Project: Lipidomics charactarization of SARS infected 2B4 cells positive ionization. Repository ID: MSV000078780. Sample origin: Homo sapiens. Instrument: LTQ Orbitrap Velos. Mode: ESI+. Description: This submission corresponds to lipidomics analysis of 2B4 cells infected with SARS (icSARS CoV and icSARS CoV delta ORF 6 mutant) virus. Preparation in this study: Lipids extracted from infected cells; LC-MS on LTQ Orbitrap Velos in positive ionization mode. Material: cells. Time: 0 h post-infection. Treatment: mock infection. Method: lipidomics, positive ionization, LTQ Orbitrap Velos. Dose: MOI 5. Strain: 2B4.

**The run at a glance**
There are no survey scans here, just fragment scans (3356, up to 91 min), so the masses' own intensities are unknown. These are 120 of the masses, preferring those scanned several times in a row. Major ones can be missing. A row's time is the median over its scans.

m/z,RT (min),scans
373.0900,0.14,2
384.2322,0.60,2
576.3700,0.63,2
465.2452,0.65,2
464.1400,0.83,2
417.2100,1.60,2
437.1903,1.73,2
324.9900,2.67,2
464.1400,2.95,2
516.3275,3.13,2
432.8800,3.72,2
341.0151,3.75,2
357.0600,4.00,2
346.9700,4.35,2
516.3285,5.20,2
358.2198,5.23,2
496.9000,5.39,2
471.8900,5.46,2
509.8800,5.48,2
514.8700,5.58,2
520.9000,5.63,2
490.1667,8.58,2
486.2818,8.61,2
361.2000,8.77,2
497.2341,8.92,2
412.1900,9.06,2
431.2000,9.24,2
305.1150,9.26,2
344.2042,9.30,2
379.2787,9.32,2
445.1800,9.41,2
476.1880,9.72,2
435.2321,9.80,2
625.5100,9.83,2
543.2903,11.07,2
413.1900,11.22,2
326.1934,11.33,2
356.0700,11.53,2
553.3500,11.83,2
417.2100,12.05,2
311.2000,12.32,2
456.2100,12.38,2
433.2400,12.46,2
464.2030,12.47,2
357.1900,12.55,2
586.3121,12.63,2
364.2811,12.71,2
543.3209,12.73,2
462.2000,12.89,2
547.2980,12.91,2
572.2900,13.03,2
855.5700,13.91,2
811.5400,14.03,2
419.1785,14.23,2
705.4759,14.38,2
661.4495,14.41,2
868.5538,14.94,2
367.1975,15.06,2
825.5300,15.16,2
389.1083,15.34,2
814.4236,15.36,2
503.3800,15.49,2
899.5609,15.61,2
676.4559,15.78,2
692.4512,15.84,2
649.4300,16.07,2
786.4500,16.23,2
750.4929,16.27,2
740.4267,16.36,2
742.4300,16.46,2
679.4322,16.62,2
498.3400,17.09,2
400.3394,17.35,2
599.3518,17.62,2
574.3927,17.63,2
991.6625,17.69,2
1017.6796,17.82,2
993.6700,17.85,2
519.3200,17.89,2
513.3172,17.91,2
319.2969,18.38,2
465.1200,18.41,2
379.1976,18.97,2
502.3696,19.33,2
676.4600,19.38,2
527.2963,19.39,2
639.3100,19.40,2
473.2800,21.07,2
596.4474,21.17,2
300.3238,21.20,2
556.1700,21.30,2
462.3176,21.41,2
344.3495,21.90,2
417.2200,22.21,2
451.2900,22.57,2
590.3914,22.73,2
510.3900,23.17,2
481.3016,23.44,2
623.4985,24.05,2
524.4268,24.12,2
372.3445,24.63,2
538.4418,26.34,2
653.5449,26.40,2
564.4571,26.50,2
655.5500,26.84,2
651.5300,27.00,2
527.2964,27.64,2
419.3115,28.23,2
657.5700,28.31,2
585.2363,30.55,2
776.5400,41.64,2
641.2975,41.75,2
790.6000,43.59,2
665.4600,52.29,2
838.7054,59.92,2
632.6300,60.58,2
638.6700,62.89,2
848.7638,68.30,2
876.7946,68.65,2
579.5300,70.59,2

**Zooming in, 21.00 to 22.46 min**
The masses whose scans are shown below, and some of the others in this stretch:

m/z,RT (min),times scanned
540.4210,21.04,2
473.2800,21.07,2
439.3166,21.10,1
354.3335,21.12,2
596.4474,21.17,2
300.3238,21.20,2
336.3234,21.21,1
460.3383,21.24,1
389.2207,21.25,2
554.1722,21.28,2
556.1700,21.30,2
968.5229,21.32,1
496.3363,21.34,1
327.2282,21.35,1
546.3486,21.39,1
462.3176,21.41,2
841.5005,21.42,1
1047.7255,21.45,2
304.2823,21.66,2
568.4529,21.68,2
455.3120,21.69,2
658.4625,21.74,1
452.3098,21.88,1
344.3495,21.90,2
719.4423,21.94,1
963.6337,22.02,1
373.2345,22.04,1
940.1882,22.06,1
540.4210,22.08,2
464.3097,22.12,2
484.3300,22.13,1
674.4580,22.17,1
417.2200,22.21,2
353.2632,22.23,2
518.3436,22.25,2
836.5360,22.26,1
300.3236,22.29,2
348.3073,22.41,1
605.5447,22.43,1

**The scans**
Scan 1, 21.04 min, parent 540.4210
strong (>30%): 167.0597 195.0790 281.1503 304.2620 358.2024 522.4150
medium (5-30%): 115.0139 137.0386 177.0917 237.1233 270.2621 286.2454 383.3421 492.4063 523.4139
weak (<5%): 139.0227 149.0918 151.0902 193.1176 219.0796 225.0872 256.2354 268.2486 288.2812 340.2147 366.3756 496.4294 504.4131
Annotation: Tentative composition C31H58NO6+.

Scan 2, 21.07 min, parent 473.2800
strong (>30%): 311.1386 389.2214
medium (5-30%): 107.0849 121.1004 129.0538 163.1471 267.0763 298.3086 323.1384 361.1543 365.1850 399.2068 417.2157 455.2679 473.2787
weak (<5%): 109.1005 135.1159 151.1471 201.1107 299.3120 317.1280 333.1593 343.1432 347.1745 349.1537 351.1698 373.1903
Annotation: Fragments with one fitting formula: 163.1471 C12H19+, 129.0538 C6H9O3+, 121.1004 C9H13+, 107.0849 C8H11+.

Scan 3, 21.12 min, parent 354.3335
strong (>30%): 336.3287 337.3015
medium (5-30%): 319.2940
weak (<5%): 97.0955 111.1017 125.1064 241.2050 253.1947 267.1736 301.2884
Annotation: Tentative composition C22H44NO2+. This scan alone may not settle the call. Some main peaks are unassigned, so the spectrum may be mixed.

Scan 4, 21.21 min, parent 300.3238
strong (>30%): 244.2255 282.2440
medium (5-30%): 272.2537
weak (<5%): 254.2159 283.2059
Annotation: Ion formula C19H42NO+; adduct and structure open. This scan alone may not settle the call. Some main peaks are unassigned, so the spectrum may be mixed.

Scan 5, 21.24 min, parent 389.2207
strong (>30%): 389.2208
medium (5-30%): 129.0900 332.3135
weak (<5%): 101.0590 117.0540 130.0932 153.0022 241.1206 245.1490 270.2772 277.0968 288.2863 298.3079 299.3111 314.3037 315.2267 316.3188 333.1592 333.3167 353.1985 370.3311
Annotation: Precursor loses C4H8 to 333.1592. Fragments with one fitting formula: 129.0900 C7H13O2+, 117.0540 C5H9O3+, 101.0590 C5H9O2+.

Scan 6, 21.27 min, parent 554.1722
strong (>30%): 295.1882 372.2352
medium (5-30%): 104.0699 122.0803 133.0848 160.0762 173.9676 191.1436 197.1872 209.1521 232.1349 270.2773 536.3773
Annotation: Fragments with one fitting formula: 133.0848 C6H13O3+, 122.0803 C4H12NO3+, 104.0699 C4H10NO2+.

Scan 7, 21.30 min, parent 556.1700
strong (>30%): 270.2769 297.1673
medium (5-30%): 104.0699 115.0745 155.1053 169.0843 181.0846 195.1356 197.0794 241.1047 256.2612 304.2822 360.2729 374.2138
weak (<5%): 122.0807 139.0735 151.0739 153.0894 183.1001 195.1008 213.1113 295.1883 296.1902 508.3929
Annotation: Fragments with one fitting formula: 155.1053 C9H15O2+, 115.0745 C6H11O2+, 104.0699 C4H10NO2+.

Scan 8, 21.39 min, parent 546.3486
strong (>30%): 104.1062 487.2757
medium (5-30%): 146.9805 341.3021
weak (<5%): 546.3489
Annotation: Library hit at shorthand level: LPC 18:0 | C26H54NO7P | [M+Na]+.
Peaks:
  104.1062: C5H14NO+
  146.9805: C2H5NaO4P+
  341.3021: C21H41O3+
  487.2757: C23H45NaO7P+ loss of C3H9N
  546.3489: precursor

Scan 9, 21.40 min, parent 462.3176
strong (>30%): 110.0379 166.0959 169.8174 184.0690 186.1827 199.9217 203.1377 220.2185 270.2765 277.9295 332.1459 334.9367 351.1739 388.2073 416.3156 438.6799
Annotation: Tentative composition C27H44NO5+.

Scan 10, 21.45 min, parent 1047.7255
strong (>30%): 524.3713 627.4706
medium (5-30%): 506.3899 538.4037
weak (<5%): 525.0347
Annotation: Elutes with scan 8, and together they fit one molecule, C26H54NO7P, as [M+Na]+ there and [2M+H]+ here. The ion is then C52H109N2O14P2+.

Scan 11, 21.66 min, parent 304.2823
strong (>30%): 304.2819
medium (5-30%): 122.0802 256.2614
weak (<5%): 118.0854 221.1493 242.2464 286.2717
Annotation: Tentatively N,N-bis(2-hydroxyethyl)tridecan-1-amine oxide, CCCCCCCCCCCCC[N+]([O-])(CCO)CCO or a related isomer (C17H37NO3, [M+H]+).
Ranked candidates for C17H37NO3 [M+H]+:
  39% N,N-bis(2-hydroxyethyl)tridecan-1-amine oxide, CCCCCCCCCCCCC[N+]([O-])(CCO)CCO
  61% not listed
Peaks:
  118.0854: C5H12NO2+
  122.0802: C4H12NO3+
  256.2614: C16H34NO+ loss of CH4O2
  286.2717: C17H36NO2+ loss of H2O
  304.2819: precursor

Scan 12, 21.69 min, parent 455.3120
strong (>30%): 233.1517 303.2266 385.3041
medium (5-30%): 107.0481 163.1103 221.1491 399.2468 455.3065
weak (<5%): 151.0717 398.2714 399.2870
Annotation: Fragments with one fitting formula: 163.1103 C11H15O+, 107.0481 C7H7O+.

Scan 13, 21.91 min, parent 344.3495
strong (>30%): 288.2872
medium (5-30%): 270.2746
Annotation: Ion formula C21H46NO2+; adduct and structure open. This scan alone may not settle the call.
Ranked candidates for C21H42O2 [M+NH4]+:
  15% Heneicosanoic acid, CCCCCCCCCCCCCCCCCCCCC(=O)O
  85% not listed
Peaks:
  288.2872: C17H38NO2+ loss of C4H8

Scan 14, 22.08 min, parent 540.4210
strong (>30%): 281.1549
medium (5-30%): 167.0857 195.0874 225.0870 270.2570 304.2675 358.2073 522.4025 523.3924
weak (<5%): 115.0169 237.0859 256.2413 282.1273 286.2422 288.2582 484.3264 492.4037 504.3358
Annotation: Tentative composition C31H58NO6+.

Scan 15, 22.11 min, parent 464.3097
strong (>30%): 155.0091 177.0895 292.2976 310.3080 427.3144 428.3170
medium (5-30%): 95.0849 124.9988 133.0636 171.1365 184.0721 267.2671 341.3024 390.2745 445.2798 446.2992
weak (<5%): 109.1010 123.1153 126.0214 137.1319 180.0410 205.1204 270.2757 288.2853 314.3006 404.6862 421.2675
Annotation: Ion C23H47NO6P+, likely [M+H]+ of C23H46NO6P; structure open.
Peaks:
  95.0849: C7H11+
  124.9988: C2H6O4P+
  133.0636: C9H9O+
  155.0091: C3H8O5P+
  171.1365: C10H19O2+
  177.0895: C11H13O2+
  184.0721: C5H15NO4P+
  267.2671: C18H35O+
  292.2976: C20H38N+
  310.3080: C20H40NO+
  341.3024: C21H41O3+
  390.2745: C20H41NO4P+ loss of C3H6O2
  421.2675: C21H42O6P+ loss of C2H5N
  446.2992: C23H45NO5P+ loss of H2O

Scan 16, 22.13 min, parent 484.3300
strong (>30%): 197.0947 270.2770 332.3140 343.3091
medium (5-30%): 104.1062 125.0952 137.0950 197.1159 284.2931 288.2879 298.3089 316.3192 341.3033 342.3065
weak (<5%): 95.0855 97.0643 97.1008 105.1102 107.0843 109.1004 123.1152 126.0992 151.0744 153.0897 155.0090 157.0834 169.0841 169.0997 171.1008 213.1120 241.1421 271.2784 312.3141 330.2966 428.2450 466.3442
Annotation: Fragments with one fitting formula: 137.0950 C9H13O+, 125.0952 C8H13O+, 104.1062 C5H14NO+.

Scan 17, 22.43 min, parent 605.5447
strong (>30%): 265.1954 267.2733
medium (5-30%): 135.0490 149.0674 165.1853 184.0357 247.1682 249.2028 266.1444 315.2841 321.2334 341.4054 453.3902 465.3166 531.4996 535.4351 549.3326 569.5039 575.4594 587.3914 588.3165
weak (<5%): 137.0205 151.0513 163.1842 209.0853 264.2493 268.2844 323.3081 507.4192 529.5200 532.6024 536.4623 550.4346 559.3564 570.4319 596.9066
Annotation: Ion formula C39H73O4+; adduct and structure open. This scan alone may not settle the call.

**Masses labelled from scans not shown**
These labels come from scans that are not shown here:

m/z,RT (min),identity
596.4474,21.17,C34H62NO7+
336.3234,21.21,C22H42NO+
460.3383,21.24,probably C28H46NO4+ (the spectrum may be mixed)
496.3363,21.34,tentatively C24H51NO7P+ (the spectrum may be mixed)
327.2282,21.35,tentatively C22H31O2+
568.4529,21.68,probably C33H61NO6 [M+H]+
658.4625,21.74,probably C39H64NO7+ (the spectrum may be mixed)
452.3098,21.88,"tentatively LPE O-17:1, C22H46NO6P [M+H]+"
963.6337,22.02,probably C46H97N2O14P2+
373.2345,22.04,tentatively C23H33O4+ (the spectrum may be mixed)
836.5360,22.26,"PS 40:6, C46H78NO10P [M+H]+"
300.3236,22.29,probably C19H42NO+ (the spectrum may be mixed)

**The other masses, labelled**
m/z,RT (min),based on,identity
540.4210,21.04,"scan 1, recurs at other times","tentatively C31H58NO6+ (perhaps background, or a peak's tail)"
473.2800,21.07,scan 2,unknown
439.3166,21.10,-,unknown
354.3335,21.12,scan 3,tentatively C22H44NO2+ (the spectrum may be mixed)
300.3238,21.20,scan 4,probably C19H42NO+ (the spectrum may be mixed)
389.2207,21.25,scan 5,unknown
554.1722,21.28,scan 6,unknown
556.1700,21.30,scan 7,unknown
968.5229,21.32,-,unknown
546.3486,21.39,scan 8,"putatively LPC 18:0, C26H54NO7P [M+Na]+"
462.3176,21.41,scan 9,tentatively C27H44NO5+
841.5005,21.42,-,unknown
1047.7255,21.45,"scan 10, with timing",probably [2M+H]+ of the molecule that gives 546.3486 (putatively LPC 18:0)
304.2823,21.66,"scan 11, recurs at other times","tentatively N,N-bis(2-hydroxyethyl)tridecan-1-amine oxide or an isomer, C17H37NO3 [M+H]+, usually a lab contaminant (perhaps background, or a peak's tail)"
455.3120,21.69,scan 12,unknown
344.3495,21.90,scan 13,probably C21H46NO2+
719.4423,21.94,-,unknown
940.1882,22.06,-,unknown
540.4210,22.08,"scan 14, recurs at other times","tentatively C31H58NO6+ (perhaps background, or a peak's tail)"
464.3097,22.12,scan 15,probably C23H46NO6P [M+H]+
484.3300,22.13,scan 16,unknown
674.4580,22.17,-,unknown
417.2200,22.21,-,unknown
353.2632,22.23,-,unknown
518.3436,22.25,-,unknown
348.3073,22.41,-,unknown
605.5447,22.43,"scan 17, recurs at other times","probably C39H73O4+ (perhaps background, or a peak's tail)"

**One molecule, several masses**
- At 21.39 min, 2 masses probably come from one molecule, putatively LPC 18:0 (C26H54NO7P): 546.3486 [M+Na]+ and 1047.7255 [2M+H]+.